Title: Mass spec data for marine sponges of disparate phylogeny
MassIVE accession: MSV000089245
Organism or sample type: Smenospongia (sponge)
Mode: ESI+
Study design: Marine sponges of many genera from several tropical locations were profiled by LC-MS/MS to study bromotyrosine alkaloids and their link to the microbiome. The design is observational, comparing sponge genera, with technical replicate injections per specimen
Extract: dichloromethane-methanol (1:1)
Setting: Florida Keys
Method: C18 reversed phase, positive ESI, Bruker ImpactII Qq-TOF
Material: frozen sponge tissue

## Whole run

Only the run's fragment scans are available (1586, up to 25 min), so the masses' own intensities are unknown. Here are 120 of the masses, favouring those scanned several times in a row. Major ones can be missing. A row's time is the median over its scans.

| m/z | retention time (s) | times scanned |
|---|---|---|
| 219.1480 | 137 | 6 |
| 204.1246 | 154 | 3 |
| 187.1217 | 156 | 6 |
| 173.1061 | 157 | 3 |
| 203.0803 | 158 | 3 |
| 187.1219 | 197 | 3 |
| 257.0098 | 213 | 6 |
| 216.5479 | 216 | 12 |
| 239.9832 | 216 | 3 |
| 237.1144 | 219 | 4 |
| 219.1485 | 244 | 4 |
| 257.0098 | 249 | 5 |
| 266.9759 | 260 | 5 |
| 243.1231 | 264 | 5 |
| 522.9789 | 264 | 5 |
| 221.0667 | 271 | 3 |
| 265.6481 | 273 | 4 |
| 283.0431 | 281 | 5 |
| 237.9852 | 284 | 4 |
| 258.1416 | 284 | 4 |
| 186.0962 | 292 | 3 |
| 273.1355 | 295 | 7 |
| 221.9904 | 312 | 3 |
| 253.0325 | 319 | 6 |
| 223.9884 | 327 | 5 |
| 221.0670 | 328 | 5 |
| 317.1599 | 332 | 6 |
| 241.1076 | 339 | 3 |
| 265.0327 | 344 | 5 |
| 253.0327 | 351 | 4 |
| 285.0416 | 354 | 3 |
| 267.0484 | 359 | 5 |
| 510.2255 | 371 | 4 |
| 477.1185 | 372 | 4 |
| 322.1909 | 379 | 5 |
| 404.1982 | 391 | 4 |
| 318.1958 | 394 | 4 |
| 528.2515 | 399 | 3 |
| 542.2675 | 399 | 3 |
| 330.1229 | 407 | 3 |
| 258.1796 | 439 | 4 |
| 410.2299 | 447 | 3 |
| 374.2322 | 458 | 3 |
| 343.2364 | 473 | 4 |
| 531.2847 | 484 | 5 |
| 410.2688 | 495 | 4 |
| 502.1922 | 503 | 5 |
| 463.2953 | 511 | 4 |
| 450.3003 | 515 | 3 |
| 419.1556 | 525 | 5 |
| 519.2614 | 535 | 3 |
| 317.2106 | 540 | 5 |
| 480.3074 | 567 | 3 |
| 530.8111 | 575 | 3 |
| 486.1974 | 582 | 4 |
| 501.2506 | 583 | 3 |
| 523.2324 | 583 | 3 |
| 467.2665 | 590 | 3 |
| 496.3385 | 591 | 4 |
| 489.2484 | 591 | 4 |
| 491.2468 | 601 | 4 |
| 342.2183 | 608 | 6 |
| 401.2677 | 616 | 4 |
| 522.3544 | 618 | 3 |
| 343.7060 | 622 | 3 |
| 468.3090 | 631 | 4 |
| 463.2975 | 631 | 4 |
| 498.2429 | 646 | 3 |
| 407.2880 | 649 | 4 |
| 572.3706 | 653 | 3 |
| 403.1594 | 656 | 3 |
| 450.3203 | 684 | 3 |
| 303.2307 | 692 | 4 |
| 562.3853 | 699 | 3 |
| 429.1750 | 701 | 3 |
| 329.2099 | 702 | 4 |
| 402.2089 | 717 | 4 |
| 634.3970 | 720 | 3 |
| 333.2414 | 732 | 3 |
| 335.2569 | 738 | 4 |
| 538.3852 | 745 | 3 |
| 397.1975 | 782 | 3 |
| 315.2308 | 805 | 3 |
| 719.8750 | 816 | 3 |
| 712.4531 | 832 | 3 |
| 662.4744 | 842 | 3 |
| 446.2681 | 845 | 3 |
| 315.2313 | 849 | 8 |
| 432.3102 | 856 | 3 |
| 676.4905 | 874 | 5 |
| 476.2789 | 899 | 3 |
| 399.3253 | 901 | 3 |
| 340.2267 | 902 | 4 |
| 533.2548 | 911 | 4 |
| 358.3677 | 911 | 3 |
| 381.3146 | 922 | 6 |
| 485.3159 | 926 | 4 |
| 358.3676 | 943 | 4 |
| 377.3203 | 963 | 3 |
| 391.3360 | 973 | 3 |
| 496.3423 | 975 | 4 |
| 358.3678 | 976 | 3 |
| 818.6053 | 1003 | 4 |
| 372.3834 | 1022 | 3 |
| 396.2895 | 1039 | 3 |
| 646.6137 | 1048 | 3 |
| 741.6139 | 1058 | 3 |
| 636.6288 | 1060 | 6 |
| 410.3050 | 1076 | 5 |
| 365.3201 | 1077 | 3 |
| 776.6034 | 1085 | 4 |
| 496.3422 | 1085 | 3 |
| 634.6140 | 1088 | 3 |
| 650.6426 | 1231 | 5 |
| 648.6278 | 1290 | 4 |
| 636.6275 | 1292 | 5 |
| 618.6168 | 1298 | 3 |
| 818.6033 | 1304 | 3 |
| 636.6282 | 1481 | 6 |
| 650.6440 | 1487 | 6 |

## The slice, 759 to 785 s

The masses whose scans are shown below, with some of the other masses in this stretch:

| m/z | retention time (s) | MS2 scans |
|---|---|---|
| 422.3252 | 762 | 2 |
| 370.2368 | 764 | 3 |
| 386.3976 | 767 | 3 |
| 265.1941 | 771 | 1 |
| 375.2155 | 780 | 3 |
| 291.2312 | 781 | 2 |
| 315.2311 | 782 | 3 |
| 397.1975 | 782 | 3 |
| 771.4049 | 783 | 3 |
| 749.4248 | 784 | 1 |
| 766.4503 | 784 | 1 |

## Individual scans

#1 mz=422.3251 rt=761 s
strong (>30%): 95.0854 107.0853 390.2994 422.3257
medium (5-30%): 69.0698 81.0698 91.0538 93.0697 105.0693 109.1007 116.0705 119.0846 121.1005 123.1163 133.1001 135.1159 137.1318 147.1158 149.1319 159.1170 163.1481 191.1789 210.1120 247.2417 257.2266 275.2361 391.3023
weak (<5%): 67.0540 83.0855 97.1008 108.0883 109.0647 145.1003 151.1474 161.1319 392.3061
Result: Ion formula C25H44NO4+; adduct and structure open.
Fragment ions: 67.0540 C5H7+; 69.0698 C5H9+; 81.0698 C6H9+; 83.0855 C6H11+; 91.0538 C7H7+; 93.0697 C7H9+; 95.0854 C7H11+; 97.1008 C7H13+; 105.0693 C8H9+; 107.0853 C8H11+; 109.0647 C7H9O+; 109.1007 C8H13+; 116.0705 C5H10NO2+; 119.0846 C9H11+; 121.1005 C9H13+; 123.1163 C9H15+; 133.1001 C10H13+; 135.1159 C10H15+; 137.1318 C10H17+; 145.1003 C11H13+; 147.1158 C11H15+; 149.1319 C11H17+; 151.1474 C11H19+; 159.1170 C12H15+; 161.1319 C12H17+; 163.1481 C12H19+; 210.1120 C11H16NO3+; 247.2417 C18H31+ (loss of C7H13NO4); 257.2266 C19H29+ (loss of C6H15NO4); 275.2361 C19H31O+ (loss of C6H13NO3); 390.2994 C24H40NO3+ (loss of CH4O); 422.3257 precursor

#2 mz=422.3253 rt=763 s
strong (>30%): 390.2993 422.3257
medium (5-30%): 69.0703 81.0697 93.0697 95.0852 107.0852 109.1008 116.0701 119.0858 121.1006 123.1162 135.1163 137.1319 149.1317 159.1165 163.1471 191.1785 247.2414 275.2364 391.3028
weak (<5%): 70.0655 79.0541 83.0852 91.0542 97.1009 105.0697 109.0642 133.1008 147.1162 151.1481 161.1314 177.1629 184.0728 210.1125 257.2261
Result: Ion formula C25H44NO4+; adduct and structure open.
Fragment ions: 69.0703 C5H9+; 70.0655 C4H8N+; 79.0541 C6H7+; 81.0697 C6H9+; 83.0852 C6H11+; 93.0697 C7H9+; 95.0852 C7H11+; 105.0697 C8H9+; 107.0852 C8H11+; 109.1008 C8H13+; 116.0701 C5H10NO2+; 119.0858 C9H11+; 121.1006 C9H13+; 123.1162 C9H15+; 135.1163 C10H15+; 137.1319 C10H17+; 147.1162 C11H15+; 149.1317 C11H17+; 159.1165 C12H15+; 163.1471 C12H19+; 177.1629 C13H21+; 210.1125 C11H16NO3+; 247.2414 C18H31+ (loss of C7H13NO4); 257.2261 C19H29+ (loss of C6H15NO4); 275.2364 C19H31O+ (loss of C6H13NO3); 390.2993 C24H40NO3+ (loss of CH4O); 422.3257 precursor

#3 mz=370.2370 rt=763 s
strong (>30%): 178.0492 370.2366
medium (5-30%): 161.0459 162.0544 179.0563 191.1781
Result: Likely formula C23H31NO3 ([M+H]+, ion C23H32NO3+).
Fragment ions: 161.0459 C9H7NO2+•; 162.0544 C9H8NO2+; 178.0492 C9H8NO3+ (loss of C14H24); 179.0563 C9H9NO3+•; 370.2366 precursor

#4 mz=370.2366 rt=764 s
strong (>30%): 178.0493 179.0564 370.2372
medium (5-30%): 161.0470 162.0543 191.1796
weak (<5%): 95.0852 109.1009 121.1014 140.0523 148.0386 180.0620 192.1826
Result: Likely formula C23H31NO3 ([M+H]+, ion C23H32NO3+).
Fragment ions: 95.0852 C7H11+; 109.1009 C8H13+; 121.1014 C9H13+; 148.0386 C8H6NO2+; 161.0470 C9H7NO2+•; 162.0543 C9H8NO2+; 178.0493 C9H8NO3+ (loss of C14H24); 179.0564 C9H9NO3+•; 370.2372 precursor

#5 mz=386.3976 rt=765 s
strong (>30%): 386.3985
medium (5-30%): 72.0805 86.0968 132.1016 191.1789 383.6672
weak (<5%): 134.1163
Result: Best ion formula, uncertain: C24H52NO2+. This scan alone may not settle the call.
Fragment ions: 72.0805 C4H10N+; 86.0968 C5H12N+; 132.1016 C6H14NO2+; 134.1163 C6H16NO2+; 386.3985 precursor

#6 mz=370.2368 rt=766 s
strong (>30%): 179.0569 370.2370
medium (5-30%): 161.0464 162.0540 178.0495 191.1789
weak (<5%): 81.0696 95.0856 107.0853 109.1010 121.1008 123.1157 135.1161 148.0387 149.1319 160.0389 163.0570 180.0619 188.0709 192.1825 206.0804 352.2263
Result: Likely formula C23H31NO3 ([M+H]+, ion C23H32NO3+).
Fragment ions: 95.0856 C7H11+; 109.1010 C8H13+; 121.1008 C9H13+; 135.1161 C10H15+; 160.0389 C9H6NO2+; 161.0464 C9H7NO2+•; 162.0540 C9H8NO2+; 178.0495 C9H8NO3+ (loss of C14H24); 179.0569 C9H9NO3+•; 370.2370 precursor

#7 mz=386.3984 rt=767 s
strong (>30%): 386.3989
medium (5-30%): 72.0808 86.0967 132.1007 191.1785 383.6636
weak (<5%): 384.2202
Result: Ion formula C24H52NO2+; adduct and structure open. This scan alone may not settle the call.
Fragment ions: 72.0808 C4H10N+; 86.0967 C5H12N+; 132.1007 C6H14NO2+; 386.3989 precursor

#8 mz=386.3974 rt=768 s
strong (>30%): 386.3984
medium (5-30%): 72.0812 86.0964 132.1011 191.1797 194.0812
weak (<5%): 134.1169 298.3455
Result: Best ion formula, uncertain: C24H52NO2+. This scan alone may not settle the call.
Fragment ions: 72.0812 C4H10N+; 86.0964 C5H12N+; 132.1011 C6H14NO2+; 134.1169 C6H16NO2+; 298.3455 C20H44N+ (loss of C4H8O2); 386.3984 precursor

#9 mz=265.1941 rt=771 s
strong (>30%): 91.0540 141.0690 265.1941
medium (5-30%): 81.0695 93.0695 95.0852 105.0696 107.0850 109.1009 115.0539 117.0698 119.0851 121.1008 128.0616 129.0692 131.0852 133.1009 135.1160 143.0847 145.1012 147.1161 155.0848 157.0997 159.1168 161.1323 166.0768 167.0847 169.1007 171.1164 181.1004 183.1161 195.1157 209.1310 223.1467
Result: Ion formula C20H25+; adduct and structure open.
Fragment ions: 81.0695 C6H9+ (loss of C14H16); 91.0540 C7H7+ (loss of C13H18); 93.0695 C7H9+ (loss of C13H16); 95.0852 C7H11+ (loss of C13H14); 105.0696 C8H9+ (loss of C12H16); 107.0850 C8H11+ (loss of C12H14); 109.1009 C8H13+ (loss of C12H12); 115.0539 C9H7+ (loss of C11H18); 117.0698 C9H9+ (loss of C11H16); 119.0851 C9H11+ (loss of C11H14); 121.1008 C9H13+ (loss of C11H12); 129.0692 C10H9+ (loss of C10H16); 131.0852 C10H11+ (loss of C10H14); 133.1009 C10H13+ (loss of C10H12); 135.1160 C10H15+ (loss of C10H10); 141.0690 C11H9+ (loss of C9H16); 143.0847 C11H11+ (loss of C9H14); 145.1012 C11H13+ (loss of C9H12); 147.1161 C11H15+ (loss of C9H10); 155.0848 C12H11+ (loss of C8H14); 159.1168 C12H15+ (loss of C8H10); 161.1323 C12H17+ (loss of C8H8); 166.0768 C13H10+•; 167.0847 C13H11+ (loss of C7H14); 169.1007 C13H13+ (loss of C7H12); 171.1164 C13H15+ (loss of C7H10); 181.1004 C14H13+ (loss of C6H12); 183.1161 C14H15+ (loss of C6H10); 195.1157 C15H15+ (loss of C5H10); 209.1310 C16H17+ (loss of C4H8); 223.1467 C17H19+ (loss of C3H6); 265.1941 precursor

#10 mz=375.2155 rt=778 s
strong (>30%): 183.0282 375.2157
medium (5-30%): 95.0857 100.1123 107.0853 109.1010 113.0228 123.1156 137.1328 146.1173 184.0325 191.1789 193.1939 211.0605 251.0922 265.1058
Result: Likely formula C22H30O5 ([M+H]+, ion C22H31O5+).
Fragment ions: 95.0857 C7H11+; 107.0853 C8H11+; 109.1010 C8H13+; 113.0228 C5H5O3+; 123.1156 C9H15+; 137.1328 C10H17+; 183.0282 C8H7O5+ (loss of C14H24); 193.1939 C14H25+ (loss of C8H6O5); 211.0605 C10H11O5+ (loss of C12H20); 265.1058 C14H17O5+ (loss of C8H14); 375.2157 precursor

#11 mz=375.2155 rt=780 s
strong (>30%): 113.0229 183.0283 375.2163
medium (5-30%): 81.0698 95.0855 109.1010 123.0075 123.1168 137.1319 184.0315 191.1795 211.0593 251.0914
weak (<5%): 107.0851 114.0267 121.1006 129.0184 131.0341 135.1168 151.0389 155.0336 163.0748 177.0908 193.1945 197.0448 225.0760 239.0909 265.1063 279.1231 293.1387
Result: Likely formula C22H30O5 ([M+H]+, ion C22H31O5+).
Fragment ions: 81.0698 C6H9+; 95.0855 C7H11+; 109.1010 C8H13+; 113.0229 C5H5O3+; 123.1168 C9H15+; 137.1319 C10H17+; 183.0283 C8H7O5+ (loss of C14H24); 193.1945 C14H25+ (loss of C8H6O5); 197.0448 C9H9O5+ (loss of C13H22); 211.0593 C10H11O5+ (loss of C12H20); 225.0760 C11H13O5+ (loss of C11H18); 239.0909 C12H15O5+ (loss of C10H16); 251.0914 C13H15O5+ (loss of C9H16); 265.1063 C14H17O5+ (loss of C8H14); 375.2163 precursor

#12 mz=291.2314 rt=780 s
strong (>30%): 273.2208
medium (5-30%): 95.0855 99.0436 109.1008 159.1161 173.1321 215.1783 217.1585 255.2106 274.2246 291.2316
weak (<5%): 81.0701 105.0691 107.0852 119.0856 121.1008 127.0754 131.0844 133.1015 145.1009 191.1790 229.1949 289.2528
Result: Ion formula C19H31O2+; adduct and structure open.
Fragment ions: 81.0701 C6H9+; 95.0855 C7H11+ (loss of C12H20O2); 99.0436 C5H7O2+ (loss of C14H24); 109.1008 C8H13+ (loss of C11H18O2); 119.0856 C9H11+ (loss of C10H20O2); 121.1008 C9H13+ (loss of C10H18O2); 131.0844 C10H11+ (loss of C9H20O2); 145.1009 C11H13+ (loss of C8H18O2); 159.1161 C12H15+ (loss of C7H16O2); 173.1321 C13H17+ (loss of C6H14O2); 215.1783 C16H23+ (loss of C3H8O2); 217.1585 C15H21O+ (loss of C4H10O); 255.2106 C19H27+ (loss of 2 H2O); 273.2208 C19H29O+ (loss of H2O); 291.2316 precursor

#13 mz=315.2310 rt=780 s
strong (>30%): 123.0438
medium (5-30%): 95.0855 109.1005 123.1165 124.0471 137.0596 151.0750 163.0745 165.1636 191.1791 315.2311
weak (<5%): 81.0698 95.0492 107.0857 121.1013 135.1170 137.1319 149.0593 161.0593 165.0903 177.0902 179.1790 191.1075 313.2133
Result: Likely formula C21H30O2 ([M+H]+, ion C21H31O2+).
Chance of each structure for C21H30O2 [M+H]+: CC1=CCC2C(C)(C)CCCC2(C)C1Cc1cc(O)ccc1O, p=10%; CC1CCC2C(C)(C)CCCC23Oc2ccc(O)cc2CC13C, p=5%; CC1(C)CCCC2(C)C1CCC1(C)Oc3ccc(O)cc3CC12, p=5%; CC1(C)CCCC2(C)C1CCC1(C)Oc3cccc(O)c3CC12, p=4%; CC1CCC2=C(CCCC2(C)C)C1(C)Cc1cc(O)ccc1O, p=3%; something else, p=73%
Fragment ions: 95.0855 C7H11+; 109.1005 C8H13+; 121.1013 C9H13+ (loss of C12H18O2); 123.0438 C7H7O2+ (loss of C14H24); 123.1165 C9H15+ (loss of C12H16O2); 137.0596 C8H9O2+ (loss of C13H22); 151.0750 C9H11O2+ (loss of C12H20); 163.0745 C10H11O2+ (loss of C11H20); 165.0903 C10H13O2+ (loss of C11H18); 165.1636 C12H21+ (loss of C9H10O2); 315.2311 precursor

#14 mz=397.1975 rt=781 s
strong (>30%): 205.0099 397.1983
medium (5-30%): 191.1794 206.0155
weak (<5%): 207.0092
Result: Comes out with scan 10, and together they fit one molecule, C22H30O5, as [M+H]+ there and [M+Na]+ here. That would make the ion C22H30NaO5+.
Fragment ions: 205.0099 C8H6NaO5+ (loss of C14H24); 397.1983 precursor

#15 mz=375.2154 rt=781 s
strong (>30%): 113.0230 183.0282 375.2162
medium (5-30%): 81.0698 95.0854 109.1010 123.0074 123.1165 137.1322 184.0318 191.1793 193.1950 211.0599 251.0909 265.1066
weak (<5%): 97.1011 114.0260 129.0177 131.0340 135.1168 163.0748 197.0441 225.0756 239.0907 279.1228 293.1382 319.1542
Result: Likely formula C22H30O5 ([M+H]+, ion C22H31O5+).
Fragment ions: 81.0698 C6H9+; 95.0854 C7H11+; 109.1010 C8H13+; 113.0230 C5H5O3+; 123.1165 C9H15+; 137.1322 C10H17+; 163.0748 C10H11O2+; 183.0282 C8H7O5+ (loss of C14H24); 193.1950 C14H25+ (loss of C8H6O5); 197.0441 C9H9O5+ (loss of C13H22); 211.0599 C10H11O5+ (loss of C12H20); 239.0907 C12H15O5+ (loss of C10H16); 251.0909 C13H15O5+ (loss of C9H16); 265.1066 C14H17O5+ (loss of C8H14); 279.1228 C15H19O5+ (loss of C7H12); 375.2162 precursor

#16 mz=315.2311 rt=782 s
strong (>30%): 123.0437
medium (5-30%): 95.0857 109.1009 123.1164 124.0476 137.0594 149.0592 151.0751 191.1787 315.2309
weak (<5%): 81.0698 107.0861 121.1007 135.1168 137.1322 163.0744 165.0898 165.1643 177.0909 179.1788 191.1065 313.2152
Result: Likely formula C21H30O2 ([M+H]+, ion C21H31O2+).
Chance of each structure for C21H30O2 [M+H]+: CC1=CCC2C(C)(C)CCCC2(C)C1Cc1cc(O)ccc1O, p=10%; CC1CCC2C(C)(C)CCCC23Oc2ccc(O)cc2CC13C, p=5%; CC1(C)CCCC2(C)C1CCC1(C)Oc3ccc(O)cc3CC12, p=5%; CC1(C)CCCC2(C)C1CCC1(C)Oc3cccc(O)c3CC12, p=4%; CC1CCC2=C(CCCC2(C)C)C1(C)Cc1cc(O)ccc1O, p=3%; something else, p=73%
Fragment ions: 95.0857 C7H11+; 109.1009 C8H13+; 123.0437 C7H7O2+ (loss of C14H24); 123.1164 C9H15+ (loss of C12H16O2); 137.0594 C8H9O2+ (loss of C13H22); 149.0592 C9H9O2+ (loss of C12H22); 151.0751 C9H11O2+ (loss of C12H20); 163.0744 C10H11O2+ (loss of C11H20); 165.0898 C10H13O2+ (loss of C11H18); 165.1643 C12H21+ (loss of C9H10O2); 315.2309 precursor

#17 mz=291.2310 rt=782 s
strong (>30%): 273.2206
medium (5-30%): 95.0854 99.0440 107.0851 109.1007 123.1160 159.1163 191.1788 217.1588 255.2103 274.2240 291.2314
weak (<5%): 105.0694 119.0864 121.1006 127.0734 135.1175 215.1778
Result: Likely formula C19H30O2 ([M+H]+, ion C19H31O2+).
Chance of each structure for C19H30O2 [M+H]+: C=C1CCC2C(C)(C)CCCC2(C)C1CC=C(C=O)CO, p=9%; C=C1CCC2C(C)(C)CCCC2(C)C1CC1=COCC1O, p=6%; C=C1CCC2C(C)(C)CCCC2(C)C1CC(=O)C=COC, p=3%; something else, p=82%
Fragment ions: 95.0854 C7H11+ (loss of C12H20O2); 99.0440 C5H7O2+ (loss of C14H24); 105.0694 C8H9+ (loss of C11H22O2); 107.0851 C8H11+ (loss of C11H20O2); 109.1007 C8H13+ (loss of C11H18O2); 121.1006 C9H13+ (loss of C10H18O2); 123.1160 C9H15+ (loss of C10H16O2); 159.1163 C12H15+ (loss of C7H16O2); 215.1778 C16H23+ (loss of C3H8O2); 217.1588 C15H21O+ (loss of C4H10O); 255.2103 C19H27+ (loss of 2 H2O); 273.2206 C19H29O+ (loss of H2O); 291.2314 precursor

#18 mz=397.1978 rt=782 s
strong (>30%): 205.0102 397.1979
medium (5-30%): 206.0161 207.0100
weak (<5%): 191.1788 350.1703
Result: Appears at about the same time as scan 10, and the two masses fit one molecule, C22H30O5, as [M+H]+ there and [M+Na]+ here. That would make the ion C22H30NaO5+.
Fragment ions: 205.0102 C8H6NaO5+ (loss of C14H24); 397.1979 precursor

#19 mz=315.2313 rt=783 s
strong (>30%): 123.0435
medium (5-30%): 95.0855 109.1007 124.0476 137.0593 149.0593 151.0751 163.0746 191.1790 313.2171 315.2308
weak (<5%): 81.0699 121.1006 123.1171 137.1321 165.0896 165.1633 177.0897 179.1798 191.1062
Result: Likely formula C21H30O2 ([M+H]+, ion C21H31O2+).
Chance of each structure for C21H30O2 [M+H]+: CC1=CCC2C(C)(C)CCCC2(C)C1Cc1cc(O)ccc1O, p=10%; CC1CCC2C(C)(C)CCCC23Oc2ccc(O)cc2CC13C, p=5%; CC1(C)CCCC2(C)C1CCC1(C)Oc3ccc(O)cc3CC12, p=5%; CC1(C)CCCC2(C)C1CCC1(C)Oc3cccc(O)c3CC12, p=4%; CC1CCC2=C(CCCC2(C)C)C1(C)Cc1cc(O)ccc1O, p=3%; something else, p=73%
Fragment ions: 81.0699 C6H9+; 95.0855 C7H11+; 109.1007 C8H13+; 123.0435 C7H7O2+ (loss of C14H24); 137.0593 C8H9O2+ (loss of C13H22); 137.1321 C10H17+ (loss of C11H14O2); 149.0593 C9H9O2+ (loss of C12H22); 151.0751 C9H11O2+ (loss of C12H20); 163.0746 C10H11O2+ (loss of C11H20); 165.1633 C12H21+ (loss of C9H10O2); 177.0897 C11H13O2+ (loss of C10H18); 315.2308 precursor

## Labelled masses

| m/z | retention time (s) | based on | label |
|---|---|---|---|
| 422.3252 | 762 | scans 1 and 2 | C25H44NO4+ |
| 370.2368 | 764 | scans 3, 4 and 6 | probably C23H31NO3 [M+H]+ |
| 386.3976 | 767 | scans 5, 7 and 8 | tentatively C24H52NO2+ |
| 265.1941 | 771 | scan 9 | C20H25+ |
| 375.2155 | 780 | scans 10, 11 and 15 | probably C22H30O5 [M+H]+ |
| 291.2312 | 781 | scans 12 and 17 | probably C19H30O2 [M+H]+ |
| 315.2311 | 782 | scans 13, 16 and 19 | probably C21H30O2 [M+H]+ |
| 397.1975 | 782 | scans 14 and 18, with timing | probably [M+Na]+ of the molecule that gives 375.2155 (C22H30O5) |
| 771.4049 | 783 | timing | probably [2M+Na]+ of the molecule that gives 375.2155 (C22H30O5) |
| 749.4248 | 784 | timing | probably [2M+H]+ of the molecule that gives 375.2155 (C22H30O5) |
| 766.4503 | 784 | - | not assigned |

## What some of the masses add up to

- At 780 s, 4 masses probably come from one molecule, C22H30O5: 375.2155 [M+H]+, 397.1975 [M+Na]+, 749.4248 [2M+H]+ and 771.4049 [2M+Na]+.